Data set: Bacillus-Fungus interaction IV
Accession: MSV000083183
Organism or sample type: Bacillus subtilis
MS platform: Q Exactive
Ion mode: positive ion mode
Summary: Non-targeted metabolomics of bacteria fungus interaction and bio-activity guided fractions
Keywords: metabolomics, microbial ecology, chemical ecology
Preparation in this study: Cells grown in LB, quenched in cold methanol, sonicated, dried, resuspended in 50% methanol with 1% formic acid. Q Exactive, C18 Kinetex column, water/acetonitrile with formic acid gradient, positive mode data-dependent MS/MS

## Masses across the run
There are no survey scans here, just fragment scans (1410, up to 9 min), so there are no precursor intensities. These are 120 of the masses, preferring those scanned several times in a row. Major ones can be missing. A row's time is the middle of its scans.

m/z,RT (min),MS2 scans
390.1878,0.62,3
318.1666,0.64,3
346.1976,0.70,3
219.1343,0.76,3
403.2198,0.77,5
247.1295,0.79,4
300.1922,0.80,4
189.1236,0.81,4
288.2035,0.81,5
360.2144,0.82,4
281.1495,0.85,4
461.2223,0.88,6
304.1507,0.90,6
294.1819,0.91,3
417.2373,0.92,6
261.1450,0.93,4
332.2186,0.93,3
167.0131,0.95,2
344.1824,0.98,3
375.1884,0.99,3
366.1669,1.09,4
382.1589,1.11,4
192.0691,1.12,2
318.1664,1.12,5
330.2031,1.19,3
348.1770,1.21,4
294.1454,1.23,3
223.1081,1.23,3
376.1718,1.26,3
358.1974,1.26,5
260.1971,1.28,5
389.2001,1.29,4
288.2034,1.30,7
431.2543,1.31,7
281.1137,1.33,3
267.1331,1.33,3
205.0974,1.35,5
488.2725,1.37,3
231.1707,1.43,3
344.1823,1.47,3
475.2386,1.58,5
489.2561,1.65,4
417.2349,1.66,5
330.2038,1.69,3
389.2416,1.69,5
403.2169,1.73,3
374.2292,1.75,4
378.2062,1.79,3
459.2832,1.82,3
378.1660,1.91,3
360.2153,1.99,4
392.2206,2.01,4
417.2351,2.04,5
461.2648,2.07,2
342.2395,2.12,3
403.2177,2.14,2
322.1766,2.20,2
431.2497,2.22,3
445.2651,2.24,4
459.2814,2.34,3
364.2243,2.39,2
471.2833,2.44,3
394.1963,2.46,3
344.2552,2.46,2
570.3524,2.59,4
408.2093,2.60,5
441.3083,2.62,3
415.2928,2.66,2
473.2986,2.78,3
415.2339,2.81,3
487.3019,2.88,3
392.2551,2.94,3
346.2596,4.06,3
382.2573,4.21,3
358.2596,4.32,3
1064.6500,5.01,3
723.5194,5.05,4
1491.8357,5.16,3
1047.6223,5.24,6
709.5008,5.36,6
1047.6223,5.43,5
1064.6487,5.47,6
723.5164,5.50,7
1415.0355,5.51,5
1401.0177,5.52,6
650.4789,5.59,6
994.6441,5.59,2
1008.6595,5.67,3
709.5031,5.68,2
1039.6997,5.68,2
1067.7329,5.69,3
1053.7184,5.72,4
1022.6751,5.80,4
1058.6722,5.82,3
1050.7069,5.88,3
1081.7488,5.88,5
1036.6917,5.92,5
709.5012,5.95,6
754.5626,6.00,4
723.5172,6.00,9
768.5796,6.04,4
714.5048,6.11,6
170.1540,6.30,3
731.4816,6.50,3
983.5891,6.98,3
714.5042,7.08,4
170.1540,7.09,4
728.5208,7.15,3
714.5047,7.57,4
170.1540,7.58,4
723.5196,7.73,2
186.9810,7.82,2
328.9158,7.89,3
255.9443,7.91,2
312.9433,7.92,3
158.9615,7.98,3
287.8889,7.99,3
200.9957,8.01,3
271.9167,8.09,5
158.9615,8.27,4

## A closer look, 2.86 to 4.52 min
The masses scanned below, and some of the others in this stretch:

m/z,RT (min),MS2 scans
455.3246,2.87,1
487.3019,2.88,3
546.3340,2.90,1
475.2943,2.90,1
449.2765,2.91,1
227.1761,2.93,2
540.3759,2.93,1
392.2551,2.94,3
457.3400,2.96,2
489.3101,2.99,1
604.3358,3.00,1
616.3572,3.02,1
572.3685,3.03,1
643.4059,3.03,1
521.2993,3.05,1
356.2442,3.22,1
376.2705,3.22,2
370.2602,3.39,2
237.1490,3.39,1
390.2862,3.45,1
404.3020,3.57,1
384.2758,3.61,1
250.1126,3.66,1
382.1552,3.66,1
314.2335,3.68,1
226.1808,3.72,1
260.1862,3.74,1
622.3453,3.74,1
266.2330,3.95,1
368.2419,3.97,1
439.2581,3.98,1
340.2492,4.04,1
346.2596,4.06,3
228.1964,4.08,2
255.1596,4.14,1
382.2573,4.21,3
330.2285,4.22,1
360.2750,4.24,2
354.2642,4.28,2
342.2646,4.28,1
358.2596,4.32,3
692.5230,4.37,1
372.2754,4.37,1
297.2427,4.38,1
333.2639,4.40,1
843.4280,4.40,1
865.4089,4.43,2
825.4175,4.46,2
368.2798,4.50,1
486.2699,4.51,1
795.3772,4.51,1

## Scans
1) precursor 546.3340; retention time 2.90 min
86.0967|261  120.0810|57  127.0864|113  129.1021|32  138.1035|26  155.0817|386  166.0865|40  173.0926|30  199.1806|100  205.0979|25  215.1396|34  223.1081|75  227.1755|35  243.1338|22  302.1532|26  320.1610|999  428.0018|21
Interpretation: Formula candidates: C33H44N3O4+, score 0.09. Low-mass fragments fit 155.0817 C7H11N2O2+, 120.0810 C8H10N+, 86.0967 C5H12N+. Possible markers: 86.0967 (leucine or isoleucine immonium).

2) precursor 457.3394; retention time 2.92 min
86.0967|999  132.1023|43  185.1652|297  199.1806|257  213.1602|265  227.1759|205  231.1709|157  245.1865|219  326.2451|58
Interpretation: Likely formula C23H44N4O5 ([M+H]+, ion C23H45N4O5+). Estimated probability 0.97.
Peaks:
- 326.2451: C17H32N3O3+ loss of C6H13NO2
- 245.1865: C12H25N2O3+
- 231.1709: C11H23N2O3+
- 227.1759: C12H23N2O2+
- 213.1602: C11H21N2O2+
- 199.1806: C11H23N2O+
- 185.1652: C10H21N2O+
- 132.1023: C6H14NO2+
- 86.0967: C5H12N+

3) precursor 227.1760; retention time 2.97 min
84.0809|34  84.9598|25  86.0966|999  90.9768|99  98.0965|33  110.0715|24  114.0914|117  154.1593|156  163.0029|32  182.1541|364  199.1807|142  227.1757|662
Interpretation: Likely formula C12H22N2O2 ([M+H]+, ion C12H23N2O2+). Estimated probability 0.96. Likely class: Carboxylic acids and derivatives.
Peaks:
- 227.1757: precursor
- 199.1807: C11H23N2O+ loss of CO
- 182.1541: C11H20NO+ loss of CH3NO
- 154.1593: C10H20N+ loss of C2H3NO2
- 114.0914: C6H12NO+ loss of C6H11NO
- 86.0966: C5H12N+ loss of C7H11NO2
Ranked candidates for C12H22N2O2 [M+H]+:
- Cyclo(L-leucyl-leucyl), CC(C)CC1NC(=O)C(CC(C)C)NC1=O, p=51%
- Cyclo-(Leu-Ile), CCC(C)C1N=C(O)C(CC(C)C)N=C1O, p=4%
- not listed, p=45%

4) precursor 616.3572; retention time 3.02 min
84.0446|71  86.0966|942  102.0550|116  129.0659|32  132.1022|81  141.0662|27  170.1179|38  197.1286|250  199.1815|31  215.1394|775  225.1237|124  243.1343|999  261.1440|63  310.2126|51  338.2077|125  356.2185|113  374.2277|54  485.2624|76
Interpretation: Likely formula C28H49N5O10 ([M+H]+, ion C28H50N5O10+). Estimated probability 1.00.
Peaks:
- 485.2624: C22H37N4O8+ loss of C6H13NO2
- 374.2277: C17H32N3O6+
- 356.2185: C17H30N3O5+
- 338.2077: C17H28N3O4+
- 310.2126: C16H28N3O3+
- 261.1440: C11H21N2O5+
- 243.1343: C11H19N2O4+
- 225.1237: C11H17N2O3+
- 215.1394: C10H19N2O3+
- 197.1286: C10H17N2O2+
- 132.1022: C6H14NO2+
- 102.0550: C4H8NO2+
- 86.0966: C5H12N+
- 84.0446: C4H6NO+

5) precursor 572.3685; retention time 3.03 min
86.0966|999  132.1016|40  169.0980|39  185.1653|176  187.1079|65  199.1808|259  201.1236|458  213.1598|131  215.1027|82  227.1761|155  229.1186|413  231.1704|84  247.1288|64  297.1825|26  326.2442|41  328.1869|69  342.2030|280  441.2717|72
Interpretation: Likely formula C27H49N5O8 ([M+H]+, ion C27H50N5O8+). Estimated probability 0.98.
Peaks:
- 441.2717: C21H37N4O6+ loss of C6H13NO2
- 342.2030: C16H28N3O5+
- 328.1869: C15H26N3O5+
- 326.2442: C17H32N3O3+
- 247.1288: C10H19N2O5+
- 231.1704: C11H23N2O3+
- 229.1186: C10H17N2O4+
- 227.1761: C12H23N2O2+
- 215.1027: C9H15N2O4+
- 213.1598: C11H21N2O2+
- 201.1236: C9H17N2O3+
- 199.1808: C11H23N2O+
- 187.1079: C8H15N2O3+
- 185.1653: C10H21N2O+
- 132.1016: C6H14NO2+
- 86.0966: C5H12N+

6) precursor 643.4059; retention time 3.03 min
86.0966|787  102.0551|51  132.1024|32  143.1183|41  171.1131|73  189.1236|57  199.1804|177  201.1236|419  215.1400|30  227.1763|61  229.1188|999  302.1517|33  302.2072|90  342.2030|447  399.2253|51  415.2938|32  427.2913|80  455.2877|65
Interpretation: Likely formula C30H54N6O9 ([M+H]+, ion C30H55N6O9+). Estimated probability 0.92.
Peaks:
- 455.2877: C22H39N4O6+ loss of C8H16N2O3
- 399.2253: C18H31N4O6+
- 342.2030: C16H28N3O5+
- 302.2072: C14H28N3O4+
- 229.1188: C10H17N2O4+
- 227.1763: C12H23N2O2+
- 201.1236: C9H17N2O3+
- 199.1804: C11H23N2O+
- 189.1236: C8H17N2O3+
- 171.1131: C8H15N2O2+
- 143.1183: C7H15N2O+
- 102.0551: C4H8NO2+
- 86.0966: C5H12N+

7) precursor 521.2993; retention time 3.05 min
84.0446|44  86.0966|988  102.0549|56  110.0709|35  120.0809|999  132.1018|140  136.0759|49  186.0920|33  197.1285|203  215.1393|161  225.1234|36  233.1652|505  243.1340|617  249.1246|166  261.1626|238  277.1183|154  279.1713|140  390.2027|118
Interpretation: Likely formula C26H40N4O7 ([M+H]+, ion C26H41N4O7+). Estimated probability 0.99.
Peaks:
- 390.2027: C20H28N3O5+ loss of C6H13NO2
- 279.1713: C15H23N2O3+
- 277.1183: C14H17N2O4+
- 249.1246: C13H17N2O3+
- 243.1340: C11H19N2O4+
- 233.1652: C14H21N2O+
- 215.1393: C10H19N2O3+
- 197.1285: C10H17N2O2+
- 136.0759: C8H10NO+
- 132.1018: C6H14NO2+
- 120.0809: C8H10N+
- 102.0549: C4H8NO2+
- 86.0966: C5H12N+
- 84.0446: C4H6NO+

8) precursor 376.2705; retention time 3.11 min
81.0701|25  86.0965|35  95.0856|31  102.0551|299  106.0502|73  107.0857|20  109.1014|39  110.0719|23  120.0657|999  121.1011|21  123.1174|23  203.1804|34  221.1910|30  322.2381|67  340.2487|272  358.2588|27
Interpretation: Likely formula C19H37NO6 ([M+H]+, ion C19H38NO6+). Estimated probability 0.96.
Peaks:
- 340.2487: C19H34NO4+ loss of 2 H2O
- 322.2381: C19H32NO3+ loss of 3 H2O
- 120.0657: C4H10NO3+
- 106.0502: C3H8NO3+
- 102.0551: C4H8NO2+

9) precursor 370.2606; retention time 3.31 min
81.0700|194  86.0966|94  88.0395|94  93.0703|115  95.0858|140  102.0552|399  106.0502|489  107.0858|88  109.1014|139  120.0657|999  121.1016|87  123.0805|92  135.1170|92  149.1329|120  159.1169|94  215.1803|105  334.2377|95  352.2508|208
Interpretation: Likely formula C20H35NO5 ([M+H]+, ion C20H36NO5+). Estimated probability 0.86.
Peaks:
- 334.2377: C20H32NO3+ loss of 2 H2O
- 159.1169: C12H15+
- 149.1329: C11H17+
- 135.1170: C10H15+
- 123.0805: C8H11O+
- 121.1016: C9H13+
- 120.0657: C4H10NO3+
- 109.1014: C8H13+
- 107.0858: C8H11+
- 106.0502: C3H8NO3+
- 102.0552: C4H8NO2+
- 95.0858: C7H11+
- 93.0703: C7H9+
- 88.0395: C3H6NO2+
- 86.0966: C5H12N+
- 81.0700: C6H9+

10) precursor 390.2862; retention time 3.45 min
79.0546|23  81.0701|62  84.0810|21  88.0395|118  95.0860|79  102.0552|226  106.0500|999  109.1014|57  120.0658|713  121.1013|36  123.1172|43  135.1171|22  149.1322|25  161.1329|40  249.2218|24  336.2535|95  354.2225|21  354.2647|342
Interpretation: Level 3: related to the [M+H]+ ion of a known compound, CCCCCCCCCCCCCCCC(=O)NC(CCO)C(=O)O, with +O2 (+31.9898 Da). 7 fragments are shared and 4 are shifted. Formula C20H39NO6, [M+H]+. Reads as two more oxygens. The formula is firmer than the structure.
Peaks:
- 354.2647: C20H36NO4+ loss of 2 H2O
- 123.1172: C9H15+
- 120.0658: C4H10NO3+
- 109.1014: C8H13+
- 106.0500: C3H8NO3+
- 102.0552: C4H8NO2+
- 95.0860: C7H11+
- 88.0395: C3H6NO2+
- 81.0701: C6H9+

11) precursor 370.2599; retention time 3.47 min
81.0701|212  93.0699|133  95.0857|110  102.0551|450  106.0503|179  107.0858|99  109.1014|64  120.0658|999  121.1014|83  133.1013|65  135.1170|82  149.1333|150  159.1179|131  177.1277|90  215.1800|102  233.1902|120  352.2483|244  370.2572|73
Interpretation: Level 3: related to FA 16:1 amide of threonine, with +O -H2 (+13.9793 Da). (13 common, 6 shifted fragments) So [M+H]+ of C20H35NO5. The formula is firmer than the structure.
Peaks:
- 370.2572: precursor
- 352.2483: C20H34NO4+ loss of H2O
- 233.1902: C16H25O+ loss of C4H11NO4
- 177.1277: C12H17O+ loss of C8H19NO4
- 149.1333: C11H17+
- 135.1170: C10H15+
- 121.1014: C9H13+
- 120.0658: C4H10NO3+
- 109.1014: C8H13+
- 107.0858: C8H11+
- 102.0551: C4H8NO2+
- 95.0857: C7H11+
- 93.0699: C7H9+
- 81.0701: C6H9+

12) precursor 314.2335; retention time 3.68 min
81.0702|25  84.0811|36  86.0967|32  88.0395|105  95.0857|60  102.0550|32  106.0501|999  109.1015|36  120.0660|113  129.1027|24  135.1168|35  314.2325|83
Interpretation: Composition C17H32NO4+; not identified further. Estimated probability 1.00. Likely class: Carboxylic acids and derivatives.
Peaks:
- 314.2325: precursor
- 120.0660: C4H10NO3+ loss of C13H22O
- 106.0501: C3H8NO3+
- 95.0857: C7H11+
- 88.0395: C3H6NO2+

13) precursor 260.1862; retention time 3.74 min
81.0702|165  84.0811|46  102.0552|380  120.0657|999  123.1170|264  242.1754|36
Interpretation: Composition C13H26NO4+; not identified further. Estimated probability 1.00. Likely class: Carboxylic acids and derivatives.
Peaks:
- 123.1170: C9H15+ loss of C4H11NO4
- 120.0657: C4H10NO3+ loss of C9H16O
- 102.0552: C4H8NO2+ loss of C9H18O2
- 84.0811: C5H10N+ loss of C8H16O4
- 81.0702: C6H9+ loss of C7H17NO4

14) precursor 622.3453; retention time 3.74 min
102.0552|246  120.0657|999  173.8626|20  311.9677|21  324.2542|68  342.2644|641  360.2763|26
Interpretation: Likely formula C29H51NO13 ([M+H]+, ion C29H52NO13+). Estimated probability 0.95.
Peaks:
- 342.2644: C19H36NO4+
- 324.2542: C19H34NO3+
- 120.0657: C4H10NO3+
- 102.0552: C4H8NO2+

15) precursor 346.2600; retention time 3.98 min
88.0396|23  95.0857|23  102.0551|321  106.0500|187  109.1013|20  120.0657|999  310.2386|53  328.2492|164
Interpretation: Likely formula C18H35NO5 ([M+H]+, ion C18H36NO5+). Estimated probability 0.99. Likely class: Carboxylic acids and derivatives.
Peaks:
- 328.2492: C18H34NO4+ loss of H2O
- 310.2386: C18H32NO3+ loss of 2 H2O
- 120.0657: C4H10NO3+
- 106.0500: C3H8NO3+
- 102.0551: C4H8NO2+

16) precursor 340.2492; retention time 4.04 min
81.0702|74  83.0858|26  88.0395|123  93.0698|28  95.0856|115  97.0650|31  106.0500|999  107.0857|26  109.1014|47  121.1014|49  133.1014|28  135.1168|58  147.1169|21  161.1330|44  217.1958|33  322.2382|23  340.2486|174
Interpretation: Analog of FA 17:1 amide of serine; mass difference -16.0313, -CH4. (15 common, 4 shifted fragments) Formula C19H33NO4, [M+H]+.
Peaks:
- 340.2486: precursor
- 322.2382: C19H32NO3+ loss of H2O
- 217.1958: C16H25+ loss of C3H9NO4
- 161.1330: C12H17+ loss of C7H17NO4
- 147.1169: C11H15+ loss of C8H19NO4
- 135.1168: C10H15+
- 133.1014: C10H13+
- 121.1014: C9H13+
- 109.1014: C8H13+
- 107.0857: C8H11+
- 106.0500: C3H8NO3+
- 97.0650: C6H9O+
- 95.0856: C7H11+
- 93.0698: C7H9+
- 88.0395: C3H6NO2+
- 83.0858: C6H11+
- 81.0702: C6H9+

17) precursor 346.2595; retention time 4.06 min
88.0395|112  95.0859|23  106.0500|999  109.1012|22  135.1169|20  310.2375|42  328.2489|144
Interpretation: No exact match. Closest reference: 3-hydroxylauroyl serine, CCCCCCCCCC(O)CC(=O)NC(CO)C(=O)O ([M+H]+ 304.2118), shifted by +42.0470 (+C3H6). (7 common, 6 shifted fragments) So [M+H]+ of C18H35NO5. Most simply C3H6 more (longer chain), position undetermined. The scaffold is a hypothesis.
Peaks:
- 328.2489: C18H34NO4+ loss of H2O
- 310.2375: C18H32NO3+ loss of 2 H2O
- 135.1169: C10H15+
- 109.1012: C8H13+
- 106.0500: C3H8NO3+
- 95.0859: C7H11+
- 88.0395: C3H6NO2+

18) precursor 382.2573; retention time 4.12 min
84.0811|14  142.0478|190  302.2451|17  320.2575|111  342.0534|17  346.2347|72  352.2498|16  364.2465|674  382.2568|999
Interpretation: Likely formula C19H37NO5 ([M+Na]+, ion C19H37NNaO5+). Estimated probability 0.97. Likely class: Carboxylic acids and derivatives.
Peaks:
- 382.2568: precursor
- 364.2465: C19H35NNaO4+ loss of H2O
- 320.2575: C18H35NNaO2+ loss of CH2O3
- 142.0478: C4H9NNaO3+
Ranked candidates for C19H37NO5 [M+Na]+:
- CCCCCCCCCCCCC(O)CC(=O)NC(C(=O)O)C(C)O (in silico), p=14%
- not listed, p=86%

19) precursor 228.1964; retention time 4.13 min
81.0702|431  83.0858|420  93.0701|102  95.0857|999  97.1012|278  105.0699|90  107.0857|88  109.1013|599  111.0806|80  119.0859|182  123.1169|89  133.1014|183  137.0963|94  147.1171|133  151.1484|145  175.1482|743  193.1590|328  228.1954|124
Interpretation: Composition C13H26NO2+; not identified further. Estimated probability 1.00. Likely class: Fatty Acyls.
Peaks:
- 228.1954: precursor
- 193.1590: C13H21O+ loss of H2O + NH3
- 175.1482: C13H19+ loss of 2 H2O + NH3
- 151.1484: C11H19+ loss of C2H7NO2
- 147.1171: C11H15+
- 133.1014: C10H13+
- 123.1169: C9H15+ loss of C4H11NO2
- 119.0859: C9H11+
- 111.0806: C7H11O+ loss of C6H15NO
- 109.1013: C8H13+ loss of C5H13NO2
- 107.0857: C8H11+
- 105.0699: C8H9+
- 97.1012: C7H13+ loss of C6H13NO2
- 95.0857: C7H11+ loss of C6H15NO2
- 93.0701: C7H9+
- 83.0858: C6H11+ loss of C7H15NO2
- 81.0702: C6H9+ loss of C7H17NO2

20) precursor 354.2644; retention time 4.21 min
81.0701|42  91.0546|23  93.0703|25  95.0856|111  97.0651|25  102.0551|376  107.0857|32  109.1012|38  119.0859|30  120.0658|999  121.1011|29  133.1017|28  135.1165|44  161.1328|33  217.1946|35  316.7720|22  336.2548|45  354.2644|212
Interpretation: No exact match. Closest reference: FA 16:1 amide of threonine ([M+H]+ 356.2795), shifted by -2.0157 (-H2). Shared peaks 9, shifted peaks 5. So [M+H]+ of C20H35NO4. Likely change: two fewer hydrogens (one more ring or double bond). Treat the relationship as a lead only.
Peaks:
- 354.2644: precursor
- 336.2548: C20H34NO3+ loss of H2O
- 217.1946: C16H25+ loss of C4H11NO4
- 161.1328: C12H17+ loss of C8H19NO4
- 135.1165: C10H15+
- 133.1017: C10H13+
- 121.1011: C9H13+
- 120.0658: C4H10NO3+
- 119.0859: C9H11+
- 109.1012: C8H13+
- 107.0857: C8H11+
- 102.0551: C4H8NO2+
- 97.0651: C6H9O+
- 95.0856: C7H11+
- 93.0703: C7H9+
- 91.0546: C7H7+
- 81.0701: C6H9+

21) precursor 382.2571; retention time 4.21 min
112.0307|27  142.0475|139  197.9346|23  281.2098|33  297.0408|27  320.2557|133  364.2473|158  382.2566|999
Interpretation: Likely formula C19H37NO5 ([M+Na]+, ion C19H37NNaO5+). Estimated probability 0.99. Likely class: Carboxylic acids and derivatives.
Peaks:
- 382.2566: precursor
- 364.2473: C19H35NNaO4+ loss of H2O
- 320.2557: C18H35NNaO2+ loss of CH2O3
- 281.2098: C15H30NaO3+ loss of C4H7NO2
- 142.0475: C4H9NNaO3+
Ranked candidates for C19H37NO5 [M+Na]+:
- CCCCCCCCCCCCC(O)CC(=O)NC(C(=O)O)C(C)O (in silico), p=14%
- not listed, p=86%

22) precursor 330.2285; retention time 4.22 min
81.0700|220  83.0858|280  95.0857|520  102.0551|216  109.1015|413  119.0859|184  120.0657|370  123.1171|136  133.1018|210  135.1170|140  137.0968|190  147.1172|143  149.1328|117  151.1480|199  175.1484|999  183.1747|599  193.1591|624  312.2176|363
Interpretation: Likely formula C17H31NO5 ([M+H]+, ion C17H32NO5+). Estimated probability 0.76.
Peaks:
- 312.2176: C17H30NO4+ loss of H2O
- 193.1591: C13H21O+ loss of C4H11NO4
- 183.1747: C12H23O+ loss of C5H9NO4
- 175.1484: C13H19+
- 151.1480: C11H19+ loss of C6H13NO5
- 149.1328: C11H17+ loss of C6H15NO5
- 147.1172: C11H15+
- 137.0968: C9H13O+ loss of C8H19NO4
- 135.1170: C10H15+ loss of C7H17NO5
- 133.1018: C10H13+
- 123.1171: C9H15+
- 120.0657: C4H10NO3+
- 119.0859: C9H11+
- 109.1015: C8H13+
- 102.0551: C4H8NO2+
- 95.0857: C7H11+
- 83.0858: C6H11+
- 81.0700: C6H9+

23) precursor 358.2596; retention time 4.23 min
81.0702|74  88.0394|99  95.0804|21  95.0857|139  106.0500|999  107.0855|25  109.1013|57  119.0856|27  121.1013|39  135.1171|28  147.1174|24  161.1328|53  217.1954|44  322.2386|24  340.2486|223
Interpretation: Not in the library, but it fragments like 3-hydroxylauroyl serine (CCCCCCCCCC(O)CC(=O)NC(CO)C(=O)O) offset by +54.0470 = +C4H6. 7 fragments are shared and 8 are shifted. Likely C19H35NO5, observed as [M+H]+. The formula is firmer than the structure.
Peaks:
- 340.2486: C19H34NO4+ loss of H2O
- 322.2386: C19H32NO3+ loss of 2 H2O
- 217.1954: C16H25+
- 161.1328: C12H17+
- 147.1174: C11H15+
- 135.1171: C10H15+
- 121.1013: C9H13+
- 109.1013: C8H13+
- 107.0855: C8H11+
- 106.0500: C3H8NO3+
- 95.0857: C7H11+
- 88.0394: C3H6NO2+
- 81.0702: C6H9+

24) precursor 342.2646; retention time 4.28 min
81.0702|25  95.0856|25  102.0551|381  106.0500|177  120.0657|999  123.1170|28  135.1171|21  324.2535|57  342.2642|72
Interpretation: Composition C19H36NO4+; not identified further. Estimated probability 1.00. Likely class: Carboxylic acids and derivatives.
Peaks:
- 342.2642: precursor
- 324.2535: C19H34NO3+ loss of H2O
- 120.0657: C4H10NO3+
- 106.0500: C3H8NO3+
- 102.0551: C4H8NO2+

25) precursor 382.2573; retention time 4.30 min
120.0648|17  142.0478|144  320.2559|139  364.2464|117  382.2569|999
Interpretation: Likely formula C19H37NO5 ([M+Na]+, ion C19H37NNaO5+). Estimated probability 1.00.
Peaks:
- 382.2569: precursor
- 364.2464: C19H35NNaO4+ loss of H2O
- 320.2559: C18H35NNaO2+ loss of CH2O3
- 142.0478: C4H9NNaO3+
- 120.0648: C4H10NO3+
Ranked candidates for C19H37NO5 [M+Na]+:
- CCCCCCCCCCCCC(O)CC(=O)NC(C(=O)O)C(C)O (in silico), p=14%
- not listed, p=86%

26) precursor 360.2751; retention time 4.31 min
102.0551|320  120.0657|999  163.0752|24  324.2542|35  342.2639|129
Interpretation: Elutes with scan 18, and together they fit one molecule, C19H37NO5, as [M+Na]+ there and [M+H]+ here. That would make the ion C19H38NO5+.
Peaks:
- 342.2639: C19H36NO4+ loss of H2O
- 120.0657: C4H10NO3+
- 102.0551: C4H8NO2+
Ranked candidates for C19H37NO5 [M+H]+:
- CC(O)C(NC(=O)CCCCCCCCCCCCCCO)C(=O)O (in silico), p=9%
- CCCCCCCCCCCCC(O)CC(=O)NC(C(=O)O)C(C)O (in silico), p=5%
- 4-hydroxy-2-(3-hydroxypentadecanoylamino)butanoic acid, CCCCCCCCCCCCC(O)CC(=O)NC(CCO)C(=O)O (in silico), p=3%
- not listed, p=83%

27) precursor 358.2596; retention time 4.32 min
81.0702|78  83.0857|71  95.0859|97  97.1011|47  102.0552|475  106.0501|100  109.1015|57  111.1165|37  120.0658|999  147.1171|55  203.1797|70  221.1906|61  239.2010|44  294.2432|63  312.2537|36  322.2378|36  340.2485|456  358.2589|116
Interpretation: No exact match. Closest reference: FA 13:1 amide of threonine ([M+H]+ 314.2326), shifted by +44.0262 (+C2H4O). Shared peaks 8, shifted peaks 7. Ion C19H36NO5+, neutral C19H35NO5. The link is tentative.
Peaks:
- 358.2589: precursor
- 340.2485: C19H34NO4+ loss of H2O
- 294.2432: C18H32NO2+ loss of CH2O2 + H2O
- 239.2010: C15H27O2+ loss of C4H9NO3
- 221.1906: C15H25O+ loss of C4H11NO4
- 120.0658: C4H10NO3+
- 109.1015: C8H13+
- 102.0552: C4H8NO2+
- 97.1011: C7H13+
- 95.0859: C7H11+
- 83.0857: C6H11+
- 81.0702: C6H9+

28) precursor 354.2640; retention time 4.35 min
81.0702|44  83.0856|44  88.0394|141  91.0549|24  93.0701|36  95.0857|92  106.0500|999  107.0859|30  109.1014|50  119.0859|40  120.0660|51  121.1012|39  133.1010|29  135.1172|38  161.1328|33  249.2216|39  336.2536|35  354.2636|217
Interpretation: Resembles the [M+H]+ spectrum of FA 19:1 amide of serine (m/z 384.3108); the precursor differs by -C2H6. (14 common, 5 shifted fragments) Ion C20H36NO4+, neutral C20H35NO4. The link is tentative.
Peaks:
- 354.2636: precursor
- 336.2536: C20H34NO3+ loss of H2O
- 249.2216: C17H29O+ loss of C3H7NO3
- 135.1172: C10H15+
- 133.1010: C10H13+
- 121.1012: C9H13+
- 119.0859: C9H11+
- 109.1014: C8H13+
- 107.0859: C8H11+
- 106.0500: C3H8NO3+
- 95.0857: C7H11+
- 93.0701: C7H9+
- 91.0549: C7H7+
- 88.0394: C3H6NO2+
- 83.0856: C6H11+
- 81.0702: C6H9+

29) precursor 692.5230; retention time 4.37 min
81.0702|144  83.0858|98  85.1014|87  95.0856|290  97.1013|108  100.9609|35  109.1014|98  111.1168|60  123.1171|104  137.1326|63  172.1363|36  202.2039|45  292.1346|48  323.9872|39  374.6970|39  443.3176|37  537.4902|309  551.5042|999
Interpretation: Lipid: PE 32:0 (C37H74NO8P, [M+H]+).
Peaks:
- 551.5042: C35H67O4+ loss of C2H8NO4P
- 537.4902: C34H65O4+ loss of C3H10NO4P
- 137.1326: C10H17+
- 123.1171: C9H15+
- 111.1168: C8H15+
- 109.1014: C8H13+
- 97.1013: C7H13+
- 95.0856: C7H11+
- 85.1014: C6H13+
- 83.0858: C6H11+
- 81.0702: C6H9+

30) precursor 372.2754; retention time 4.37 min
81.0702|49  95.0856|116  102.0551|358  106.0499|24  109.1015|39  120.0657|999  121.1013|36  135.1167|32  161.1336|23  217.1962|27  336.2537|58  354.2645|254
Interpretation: Likely formula C20H37NO5 ([M+H]+, ion C20H38NO5+). Estimated probability 0.99. Likely class: Carboxylic acids and derivatives.
Peaks:
- 354.2645: C20H36NO4+ loss of H2O
- 336.2537: C20H34NO3+ loss of 2 H2O
- 120.0657: C4H10NO3+
- 102.0551: C4H8NO2+
- 95.0856: C7H11+
- 81.0702: C6H9+
Ranked candidates for C20H37NO5 [M+H]+:
- CCCCCCCCC(=O)CCCCCCC(=O)NC(C(=O)O)C(C)O (in silico), p=5%
- not listed, p=95%

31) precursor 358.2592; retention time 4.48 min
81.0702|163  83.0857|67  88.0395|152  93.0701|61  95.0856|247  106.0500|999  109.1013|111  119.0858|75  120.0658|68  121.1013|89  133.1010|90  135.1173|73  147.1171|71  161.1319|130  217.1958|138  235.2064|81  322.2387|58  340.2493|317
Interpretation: Level 3: related to FA 13:1 amide of serine, with +C3H6O (+58.0419 Da). (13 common, 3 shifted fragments) So [M+H]+ of C19H35NO5. The link is tentative.
Peaks:
- 340.2493: C19H34NO4+ loss of H2O
- 235.2064: C16H27O+ loss of C3H9NO4
- 135.1173: C10H15+
- 121.1013: C9H13+
- 109.1013: C8H13+
- 106.0500: C3H8NO3+
- 95.0856: C7H11+
- 93.0701: C7H9+
- 88.0395: C3H6NO2+
- 83.0857: C6H11+
- 81.0702: C6H9+

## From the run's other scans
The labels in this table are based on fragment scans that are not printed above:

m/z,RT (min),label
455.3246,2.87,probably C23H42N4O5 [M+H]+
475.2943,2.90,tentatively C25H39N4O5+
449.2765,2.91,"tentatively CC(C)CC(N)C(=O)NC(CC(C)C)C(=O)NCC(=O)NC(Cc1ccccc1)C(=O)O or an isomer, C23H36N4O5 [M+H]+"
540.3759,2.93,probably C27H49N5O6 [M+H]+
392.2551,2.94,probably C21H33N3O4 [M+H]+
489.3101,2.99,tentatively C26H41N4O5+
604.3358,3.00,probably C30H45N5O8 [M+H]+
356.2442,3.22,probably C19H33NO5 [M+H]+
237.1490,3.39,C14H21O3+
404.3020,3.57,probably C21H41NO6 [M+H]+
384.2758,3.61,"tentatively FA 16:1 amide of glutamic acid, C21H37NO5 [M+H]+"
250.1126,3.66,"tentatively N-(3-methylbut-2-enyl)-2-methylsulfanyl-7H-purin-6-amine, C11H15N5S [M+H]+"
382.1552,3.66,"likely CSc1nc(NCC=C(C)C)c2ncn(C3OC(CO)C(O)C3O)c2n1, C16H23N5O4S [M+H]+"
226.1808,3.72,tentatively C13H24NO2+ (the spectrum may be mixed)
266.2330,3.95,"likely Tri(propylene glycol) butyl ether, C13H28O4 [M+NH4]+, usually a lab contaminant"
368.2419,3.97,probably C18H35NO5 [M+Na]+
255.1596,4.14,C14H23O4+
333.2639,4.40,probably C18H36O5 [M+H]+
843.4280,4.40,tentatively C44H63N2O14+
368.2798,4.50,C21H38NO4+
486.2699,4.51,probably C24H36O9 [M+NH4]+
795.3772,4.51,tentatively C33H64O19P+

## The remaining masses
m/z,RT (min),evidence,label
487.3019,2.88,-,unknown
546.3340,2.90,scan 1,unknown
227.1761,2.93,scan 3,probably C12H22N2O2 [M+H]+
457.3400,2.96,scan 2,probably C23H44N4O5 [M+H]+
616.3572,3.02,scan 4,probably C28H49N5O10 [M+H]+
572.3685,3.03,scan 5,probably C27H49N5O8 [M+H]+
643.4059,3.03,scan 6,probably C30H54N6O9 [M+H]+
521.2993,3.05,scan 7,probably C26H40N4O7 [M+H]+
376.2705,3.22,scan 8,probably C19H37NO6 [M+H]+
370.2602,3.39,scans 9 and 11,probably C20H35NO5 [M+H]+
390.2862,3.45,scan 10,probably C20H39NO6 [M+H]+
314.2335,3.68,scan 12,C17H32NO4+
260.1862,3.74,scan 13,C13H26NO4+
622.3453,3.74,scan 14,probably C29H51NO13 [M+H]+
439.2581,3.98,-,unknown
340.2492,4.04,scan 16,probably C19H33NO4 [M+H]+
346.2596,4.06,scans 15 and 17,probably C18H35NO5 [M+H]+
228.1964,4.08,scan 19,C13H26NO2+
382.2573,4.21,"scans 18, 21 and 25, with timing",probably [M+Na]+ of the molecule that gives 360.2750 (C19H37NO5)
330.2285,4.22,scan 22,probably C17H31NO5 [M+H]+
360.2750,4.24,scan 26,probably C19H37NO5 [M+H]+
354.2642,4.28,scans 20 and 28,probably C20H35NO4 [M+H]+
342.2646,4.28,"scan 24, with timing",probably [M+H-H2O]+ of the molecule that gives 360.2750 (C19H37NO5)
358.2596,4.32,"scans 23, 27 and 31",probably C19H35NO5 [M+H]+
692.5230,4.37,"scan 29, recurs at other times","PE 32:0, C37H74NO8P [M+H]+ (perhaps background, or a peak's tail)"
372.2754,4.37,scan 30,probably C20H37NO5 [M+H]+
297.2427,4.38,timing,probably [M+H-2H2O]+ of the molecule that gives 333.2639 (C18H36O5)
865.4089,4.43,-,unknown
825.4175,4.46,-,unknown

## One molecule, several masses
- At 4.24 min, 3 masses probably come from one molecule, C19H37NO5: 360.2750 [M+H]+, 382.2573 [M+Na]+ and 342.2646 [M+H-H2O]+.
- At 4.40 min, 2 masses probably come from one molecule, C18H36O5: 333.2639 [M+H]+ and 297.2427 [M+H-2H2O]+.